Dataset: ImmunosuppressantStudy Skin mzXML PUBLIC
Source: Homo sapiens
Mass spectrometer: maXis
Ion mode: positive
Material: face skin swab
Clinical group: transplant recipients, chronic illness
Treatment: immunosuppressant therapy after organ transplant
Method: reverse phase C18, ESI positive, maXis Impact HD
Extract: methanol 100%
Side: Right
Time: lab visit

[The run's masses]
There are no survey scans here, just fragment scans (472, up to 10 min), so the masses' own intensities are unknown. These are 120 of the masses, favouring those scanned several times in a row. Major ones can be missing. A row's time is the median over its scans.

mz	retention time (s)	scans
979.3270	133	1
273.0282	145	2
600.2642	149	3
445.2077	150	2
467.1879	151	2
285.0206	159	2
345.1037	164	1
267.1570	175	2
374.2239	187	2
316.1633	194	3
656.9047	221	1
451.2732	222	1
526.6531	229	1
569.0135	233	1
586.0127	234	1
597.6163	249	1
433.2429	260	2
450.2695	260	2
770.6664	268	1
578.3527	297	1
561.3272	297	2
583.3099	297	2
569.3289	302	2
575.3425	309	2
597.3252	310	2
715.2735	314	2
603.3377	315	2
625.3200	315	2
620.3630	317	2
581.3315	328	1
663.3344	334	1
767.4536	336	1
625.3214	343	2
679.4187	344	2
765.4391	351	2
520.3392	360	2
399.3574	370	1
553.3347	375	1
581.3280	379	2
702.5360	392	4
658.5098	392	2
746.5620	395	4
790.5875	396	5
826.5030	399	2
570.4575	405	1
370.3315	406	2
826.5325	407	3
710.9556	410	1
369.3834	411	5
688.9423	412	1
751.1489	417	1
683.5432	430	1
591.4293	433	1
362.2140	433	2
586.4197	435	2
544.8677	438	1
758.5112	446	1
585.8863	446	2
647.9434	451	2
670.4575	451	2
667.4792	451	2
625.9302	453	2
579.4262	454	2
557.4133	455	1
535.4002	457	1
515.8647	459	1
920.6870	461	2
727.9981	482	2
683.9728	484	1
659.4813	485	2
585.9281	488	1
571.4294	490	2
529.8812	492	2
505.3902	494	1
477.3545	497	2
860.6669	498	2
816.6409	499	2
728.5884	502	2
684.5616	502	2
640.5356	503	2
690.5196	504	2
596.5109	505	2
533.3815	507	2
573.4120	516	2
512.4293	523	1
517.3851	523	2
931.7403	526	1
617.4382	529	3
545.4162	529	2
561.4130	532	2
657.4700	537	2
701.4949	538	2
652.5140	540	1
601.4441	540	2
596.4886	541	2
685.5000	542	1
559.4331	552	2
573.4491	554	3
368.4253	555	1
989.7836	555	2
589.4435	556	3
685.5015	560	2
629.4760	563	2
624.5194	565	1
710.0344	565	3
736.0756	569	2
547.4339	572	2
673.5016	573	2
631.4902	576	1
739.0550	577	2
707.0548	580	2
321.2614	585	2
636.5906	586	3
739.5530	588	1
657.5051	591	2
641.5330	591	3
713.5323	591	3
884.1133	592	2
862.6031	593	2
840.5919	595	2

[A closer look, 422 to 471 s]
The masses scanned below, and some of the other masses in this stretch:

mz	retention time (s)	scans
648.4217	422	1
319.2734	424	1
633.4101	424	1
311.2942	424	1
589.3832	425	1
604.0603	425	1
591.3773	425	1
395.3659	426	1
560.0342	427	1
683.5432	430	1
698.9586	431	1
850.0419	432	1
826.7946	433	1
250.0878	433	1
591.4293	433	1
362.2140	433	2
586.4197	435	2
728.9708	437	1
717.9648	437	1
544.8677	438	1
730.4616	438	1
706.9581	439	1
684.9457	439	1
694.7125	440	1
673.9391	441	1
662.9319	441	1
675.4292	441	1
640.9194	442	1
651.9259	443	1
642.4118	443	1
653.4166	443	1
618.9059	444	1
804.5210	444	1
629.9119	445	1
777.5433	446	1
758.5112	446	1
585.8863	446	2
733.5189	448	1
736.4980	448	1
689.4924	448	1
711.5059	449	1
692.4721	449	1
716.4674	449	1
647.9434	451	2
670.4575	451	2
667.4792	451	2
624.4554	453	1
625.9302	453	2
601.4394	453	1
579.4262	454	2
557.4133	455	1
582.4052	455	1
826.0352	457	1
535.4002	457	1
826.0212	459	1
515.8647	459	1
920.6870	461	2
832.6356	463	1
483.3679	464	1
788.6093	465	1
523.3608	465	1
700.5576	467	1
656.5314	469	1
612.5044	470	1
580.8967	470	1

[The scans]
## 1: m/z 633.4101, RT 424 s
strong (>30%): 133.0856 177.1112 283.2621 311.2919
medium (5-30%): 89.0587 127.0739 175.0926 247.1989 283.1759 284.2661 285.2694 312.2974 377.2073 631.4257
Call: Fragments with one fitting formula: 89.0587 C4H9O2+. Commonly read as 89.0587 (polyethylene glycol unit), though other structures fit. No formula scored well. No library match.

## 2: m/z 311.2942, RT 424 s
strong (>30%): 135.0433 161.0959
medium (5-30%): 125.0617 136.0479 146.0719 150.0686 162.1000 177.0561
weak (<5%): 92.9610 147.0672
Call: Best ion formula, uncertain: C20H39O2+. A better scan would help confirm this.

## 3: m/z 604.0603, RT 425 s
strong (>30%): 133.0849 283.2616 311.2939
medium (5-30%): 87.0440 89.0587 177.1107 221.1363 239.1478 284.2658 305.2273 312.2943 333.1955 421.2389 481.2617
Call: Fragments with one fitting formula: 89.0587 C4H9O2+, 87.0440 C4H7O2+. No formula scored well. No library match.

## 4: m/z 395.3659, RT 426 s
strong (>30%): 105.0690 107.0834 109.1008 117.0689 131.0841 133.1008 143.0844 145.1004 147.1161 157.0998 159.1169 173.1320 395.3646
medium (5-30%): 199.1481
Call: Best ion formula, uncertain: C29H47+. Likely class: Steroids and steroid derivatives.
Peaks:
- 395.3646 C29H47+ (precursor)
- 199.1481 C15H19+ loss of C14H28
- 173.1320 C13H17+
- 159.1169 C12H15+
- 147.1161 C11H15+
- 145.1004 C11H13+
- 117.0689 C9H9+
- 109.1008 C8H13+
- 105.0690 C8H9+
Possible structures (probability):
- Ikshusterol, CCC(CCC(C)C1CCC2C3C(O)C=C4CC(O)CCC4(C)C3CCC12C)C(C)C as [M+H-2H2O]+: 0.19
- Stigmast-4-ene-3,6-diol, CCC(CCC(C)C1CCC2C3CC(O)C4=CC(O)CCC4(C)C3CCC12C)C(C)C as [M+H-2H2O]+: 0.04
- CCC(CCC(C)C1CCC2C3C=CC4=CC=CCC4(C)C3CCC12C)C(C)C as [M+H]+: 0.04
- none of these: 0.73

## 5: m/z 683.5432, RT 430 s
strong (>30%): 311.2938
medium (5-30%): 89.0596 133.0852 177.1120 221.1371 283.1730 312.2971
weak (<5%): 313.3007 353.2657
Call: Composition C38H76NaO8+; not identified further. A better scan would help confirm this.
Peaks:
- 353.2657 C19H38NaO4+
- 311.2938 C20H39O2+

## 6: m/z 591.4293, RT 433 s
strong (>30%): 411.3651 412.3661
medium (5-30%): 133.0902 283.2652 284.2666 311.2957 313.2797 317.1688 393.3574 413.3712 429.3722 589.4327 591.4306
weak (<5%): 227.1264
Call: Composition C35H59O7+; not identified further. A better scan would help confirm this.

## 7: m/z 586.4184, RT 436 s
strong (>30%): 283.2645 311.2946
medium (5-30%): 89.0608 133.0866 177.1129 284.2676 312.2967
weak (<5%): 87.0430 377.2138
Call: Fragments with one fitting formula: 89.0608 C4H9O2+. No formula scored well. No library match.

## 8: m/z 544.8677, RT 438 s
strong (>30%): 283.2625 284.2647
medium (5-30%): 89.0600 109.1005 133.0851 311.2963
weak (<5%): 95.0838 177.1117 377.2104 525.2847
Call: Fragments with one fitting formula: 109.1005 C8H13+, 89.0600 C4H9O2+. No formula scored well. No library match.

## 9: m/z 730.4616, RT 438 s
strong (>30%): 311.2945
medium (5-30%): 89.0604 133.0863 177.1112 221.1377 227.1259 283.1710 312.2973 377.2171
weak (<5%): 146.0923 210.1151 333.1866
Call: Fragments with one fitting formula: 89.0604 C4H9O2+. No formula scored well. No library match.

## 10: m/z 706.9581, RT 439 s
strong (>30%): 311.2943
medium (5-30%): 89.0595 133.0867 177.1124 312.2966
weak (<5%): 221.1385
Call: Fragments with one fitting formula: 89.0595 C4H9O2+. No formula scored well. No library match.

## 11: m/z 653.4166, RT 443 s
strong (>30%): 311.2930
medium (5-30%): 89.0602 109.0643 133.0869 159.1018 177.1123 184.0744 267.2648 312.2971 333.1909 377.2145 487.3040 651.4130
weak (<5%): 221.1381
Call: Fragments with one fitting formula: 89.0602 C4H9O2+. No formula scored well. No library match.

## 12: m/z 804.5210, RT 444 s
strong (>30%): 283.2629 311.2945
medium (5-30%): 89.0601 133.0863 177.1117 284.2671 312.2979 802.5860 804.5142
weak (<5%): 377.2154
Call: Fragments with one fitting formula: 89.0601 C4H9O2+. No formula scored well. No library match.

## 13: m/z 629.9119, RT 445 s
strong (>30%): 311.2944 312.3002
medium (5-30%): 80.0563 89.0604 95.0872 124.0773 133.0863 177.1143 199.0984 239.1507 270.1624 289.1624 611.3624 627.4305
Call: Fragments with one fitting formula: 89.0604 C4H9O2+. Commonly read as 89.0604 (polyethylene glycol unit), though other structures fit. No formula scored well. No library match.

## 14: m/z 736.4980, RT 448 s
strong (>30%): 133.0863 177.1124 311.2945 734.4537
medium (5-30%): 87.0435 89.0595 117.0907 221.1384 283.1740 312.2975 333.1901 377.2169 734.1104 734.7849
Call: Fragments with one fitting formula: 89.0595 C4H9O2+, 87.0435 C4H7O2+. Commonly read as 89.0595 (polyethylene glycol unit), though other structures fit. No formula scored well. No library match.

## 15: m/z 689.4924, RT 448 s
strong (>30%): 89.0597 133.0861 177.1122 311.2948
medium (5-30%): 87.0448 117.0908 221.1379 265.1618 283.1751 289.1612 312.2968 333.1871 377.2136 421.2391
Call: Fragments with one fitting formula: 89.0597 C4H9O2+, 87.0448 C4H7O2+. Commonly read as 89.0597 (polyethylene glycol unit), though other structures fit. No formula scored well. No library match.

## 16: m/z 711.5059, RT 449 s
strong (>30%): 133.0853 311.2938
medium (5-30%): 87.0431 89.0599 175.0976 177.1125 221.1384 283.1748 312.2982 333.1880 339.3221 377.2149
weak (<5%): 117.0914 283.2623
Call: Fragments with one fitting formula: 89.0599 C4H9O2+, 87.0431 C4H7O2+. Commonly read as 89.0599 (polyethylene glycol unit), though other structures fit. No formula scored well. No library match.

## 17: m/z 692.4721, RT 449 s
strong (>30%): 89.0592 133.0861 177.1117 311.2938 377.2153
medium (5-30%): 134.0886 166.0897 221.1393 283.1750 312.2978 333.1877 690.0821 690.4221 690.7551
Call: Fragments with one fitting formula: 89.0592 C4H9O2+. Commonly read as 89.0592 (polyethylene glycol unit), though other structures fit. No formula scored well. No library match.

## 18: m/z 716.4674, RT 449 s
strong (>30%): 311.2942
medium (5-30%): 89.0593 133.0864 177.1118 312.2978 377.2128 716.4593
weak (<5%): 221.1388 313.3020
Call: Fragments with one fitting formula: 89.0593 C4H9O2+. No formula scored well. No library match.

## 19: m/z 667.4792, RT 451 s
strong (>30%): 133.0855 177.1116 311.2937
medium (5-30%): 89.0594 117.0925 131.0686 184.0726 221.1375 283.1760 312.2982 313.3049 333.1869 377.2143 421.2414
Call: Fragments with one fitting formula: 89.0594 C4H9O2+. Commonly read as 89.0594 (polyethylene glycol unit), though other structures fit. No formula scored well. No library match.

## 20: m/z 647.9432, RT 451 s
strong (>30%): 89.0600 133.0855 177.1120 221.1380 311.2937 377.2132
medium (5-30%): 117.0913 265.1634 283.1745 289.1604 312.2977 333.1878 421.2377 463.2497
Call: Fragments with one fitting formula: 89.0600 C4H9O2+. Commonly read as 89.0600 (polyethylene glycol unit), though other structures fit. No formula scored well. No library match.

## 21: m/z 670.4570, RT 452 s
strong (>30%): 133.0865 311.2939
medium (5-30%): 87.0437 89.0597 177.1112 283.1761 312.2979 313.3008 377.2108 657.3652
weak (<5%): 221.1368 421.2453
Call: Fragments with one fitting formula: 89.0597 C4H9O2+, 87.0437 C4H7O2+. No formula scored well. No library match.

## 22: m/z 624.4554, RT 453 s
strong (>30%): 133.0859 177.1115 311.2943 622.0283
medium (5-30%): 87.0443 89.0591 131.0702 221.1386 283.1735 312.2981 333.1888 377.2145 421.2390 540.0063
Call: Fragments with one fitting formula: 89.0591 C4H9O2+, 87.0443 C4H7O2+. Commonly read as 89.0591 (polyethylene glycol unit), though other structures fit. No formula scored well. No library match.

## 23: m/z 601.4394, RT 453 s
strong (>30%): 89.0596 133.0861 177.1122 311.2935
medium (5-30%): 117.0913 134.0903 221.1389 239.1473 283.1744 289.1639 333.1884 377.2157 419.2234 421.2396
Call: Fragments with one fitting formula: 89.0596 C4H9O2+. Commonly read as 89.0596 (polyethylene glycol unit), though other structures fit. No formula scored well. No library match.

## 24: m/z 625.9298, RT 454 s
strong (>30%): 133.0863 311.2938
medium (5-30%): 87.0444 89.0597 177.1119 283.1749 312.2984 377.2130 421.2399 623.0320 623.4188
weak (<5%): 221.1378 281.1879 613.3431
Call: Fragments with one fitting formula: 89.0597 C4H9O2+, 87.0444 C4H7O2+. Commonly read as 89.0597 (polyethylene glycol unit), though other structures fit. No formula scored well. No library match.

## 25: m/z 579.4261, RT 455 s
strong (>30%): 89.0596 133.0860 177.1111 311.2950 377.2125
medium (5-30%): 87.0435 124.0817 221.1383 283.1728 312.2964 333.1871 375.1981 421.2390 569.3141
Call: Fragments with one fitting formula: 89.0596 C4H9O2+, 87.0435 C4H7O2+. Commonly read as 89.0596 (polyethylene glycol unit), though other structures fit. No formula scored well. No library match.

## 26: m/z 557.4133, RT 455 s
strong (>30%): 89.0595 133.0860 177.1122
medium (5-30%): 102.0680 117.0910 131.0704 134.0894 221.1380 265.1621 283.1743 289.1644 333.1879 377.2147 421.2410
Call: Fragments with one fitting formula: 89.0595 C4H9O2+. Commonly read as 89.0595 (polyethylene glycol unit), though other structures fit. No formula scored well. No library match.

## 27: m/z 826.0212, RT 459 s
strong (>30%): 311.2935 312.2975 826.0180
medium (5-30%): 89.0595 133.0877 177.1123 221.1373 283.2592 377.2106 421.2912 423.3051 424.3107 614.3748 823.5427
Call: Fragments with one fitting formula: 89.0595 C4H9O2+. No formula scored well. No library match.

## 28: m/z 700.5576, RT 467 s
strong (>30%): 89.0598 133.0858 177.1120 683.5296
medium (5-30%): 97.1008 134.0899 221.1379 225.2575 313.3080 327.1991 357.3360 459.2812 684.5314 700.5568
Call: Ion C36H78NO11+, likely [M+NH4]+ of C36H74O11; structure open. Likely class: Organooxygen compounds.
Peaks:
- 700.5568 C36H78NO11+ (precursor)
- 683.5296 C36H75O11+ loss of NH3
- 459.2812 C20H43O11+
- 357.3360 C22H45O3+
- 225.2575 C16H33+
- 97.1008 C7H13+
- 89.0598 C4H9O2+
Possible structures for C36H74O11 [M+NH4]+ (probability):
- CCCCCCCCCCCCCCCCOCCOCCOCCOCCOCCOCCOCCOCCOCCOCCO: 0.44
- none of these: 0.56

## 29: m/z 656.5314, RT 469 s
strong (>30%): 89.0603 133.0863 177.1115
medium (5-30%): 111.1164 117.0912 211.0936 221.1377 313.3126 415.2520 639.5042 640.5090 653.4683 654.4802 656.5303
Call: Tentatively CCCCCCCCCCCCCCCCOCCOCCOCCOCCOCCOCCOCCOCCOCCO or a related isomer (C34H70O10, [M+NH4]+). Likely class: Organooxygen compounds.
Peaks:
- 656.5303 C34H74NO10+ (precursor)
- 639.5042 C34H71O10+ loss of NH3
- 415.2520 C18H39O10+
- 117.0912 C6H13O2+
- 111.1164 C8H15+
Possible structures for C34H70O10 [M+NH4]+ (probability):
- CCCCCCCCCCCCCCCCOCCOCCOCCOCCOCCOCCOCCOCCOCCO: 0.43
- none of these: 0.57

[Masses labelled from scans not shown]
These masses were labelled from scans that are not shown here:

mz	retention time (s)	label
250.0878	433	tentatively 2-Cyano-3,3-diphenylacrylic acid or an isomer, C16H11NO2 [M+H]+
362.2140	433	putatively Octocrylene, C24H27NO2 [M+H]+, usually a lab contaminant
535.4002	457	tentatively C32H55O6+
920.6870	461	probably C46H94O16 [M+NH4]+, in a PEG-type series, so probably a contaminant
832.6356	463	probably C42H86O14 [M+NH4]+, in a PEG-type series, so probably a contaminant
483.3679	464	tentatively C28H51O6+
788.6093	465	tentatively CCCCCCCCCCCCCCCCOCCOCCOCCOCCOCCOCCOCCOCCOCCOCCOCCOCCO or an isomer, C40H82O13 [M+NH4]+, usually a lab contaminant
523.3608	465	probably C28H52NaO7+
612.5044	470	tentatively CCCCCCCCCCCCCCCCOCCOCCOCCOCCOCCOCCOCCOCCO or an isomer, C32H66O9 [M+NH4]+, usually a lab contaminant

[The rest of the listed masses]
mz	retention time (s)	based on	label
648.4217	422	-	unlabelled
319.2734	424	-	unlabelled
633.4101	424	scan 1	unlabelled
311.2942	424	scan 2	tentatively C20H39O2+
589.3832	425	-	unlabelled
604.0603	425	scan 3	unlabelled
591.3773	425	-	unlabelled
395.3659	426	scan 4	tentatively C29H47+
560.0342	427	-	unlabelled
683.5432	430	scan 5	probably C38H76NaO8+
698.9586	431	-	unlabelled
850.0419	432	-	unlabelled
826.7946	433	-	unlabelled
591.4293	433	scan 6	probably C35H59O7+
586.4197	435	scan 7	unlabelled
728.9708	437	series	likely an ethoxylated polymer, one of a series with steps of C2H4O
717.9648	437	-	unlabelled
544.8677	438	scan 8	unlabelled
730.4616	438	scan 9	unlabelled
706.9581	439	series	likely an ethoxylated polymer, one of a series with steps of C2H4O
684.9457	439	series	likely an ethoxylated polymer, one of a series with steps of C2H4O
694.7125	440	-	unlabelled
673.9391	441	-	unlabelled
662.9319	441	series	likely an ethoxylated polymer, one of a series with steps of C2H4O
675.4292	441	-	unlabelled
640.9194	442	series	likely an ethoxylated polymer, one of a series with steps of C2H4O
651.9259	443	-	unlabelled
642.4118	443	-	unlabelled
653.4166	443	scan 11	unlabelled
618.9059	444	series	likely an ethoxylated polymer, one of a series with steps of C2H4O
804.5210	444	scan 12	unlabelled
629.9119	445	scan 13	unlabelled
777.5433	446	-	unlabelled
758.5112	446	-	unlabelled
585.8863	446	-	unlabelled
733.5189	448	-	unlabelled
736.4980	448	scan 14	unlabelled
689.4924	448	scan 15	unlabelled
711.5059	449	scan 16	unlabelled
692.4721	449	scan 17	unlabelled
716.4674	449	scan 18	unlabelled
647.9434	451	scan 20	unlabelled
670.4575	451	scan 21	unlabelled
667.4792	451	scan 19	unlabelled
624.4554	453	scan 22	unlabelled
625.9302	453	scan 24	unlabelled
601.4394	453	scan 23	unlabelled
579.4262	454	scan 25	unlabelled
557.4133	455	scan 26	unlabelled
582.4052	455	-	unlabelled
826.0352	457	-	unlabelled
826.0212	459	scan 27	unlabelled
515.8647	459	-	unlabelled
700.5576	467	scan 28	probably C36H74O11 [M+NH4]+, in a PEG-type series, so probably a contaminant
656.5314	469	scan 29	tentatively CCCCCCCCCCCCCCCCOCCOCCOCCOCCOCCOCCOCCOCCOCCO or an isomer, C34H70O10 [M+NH4]+, usually a lab contaminant
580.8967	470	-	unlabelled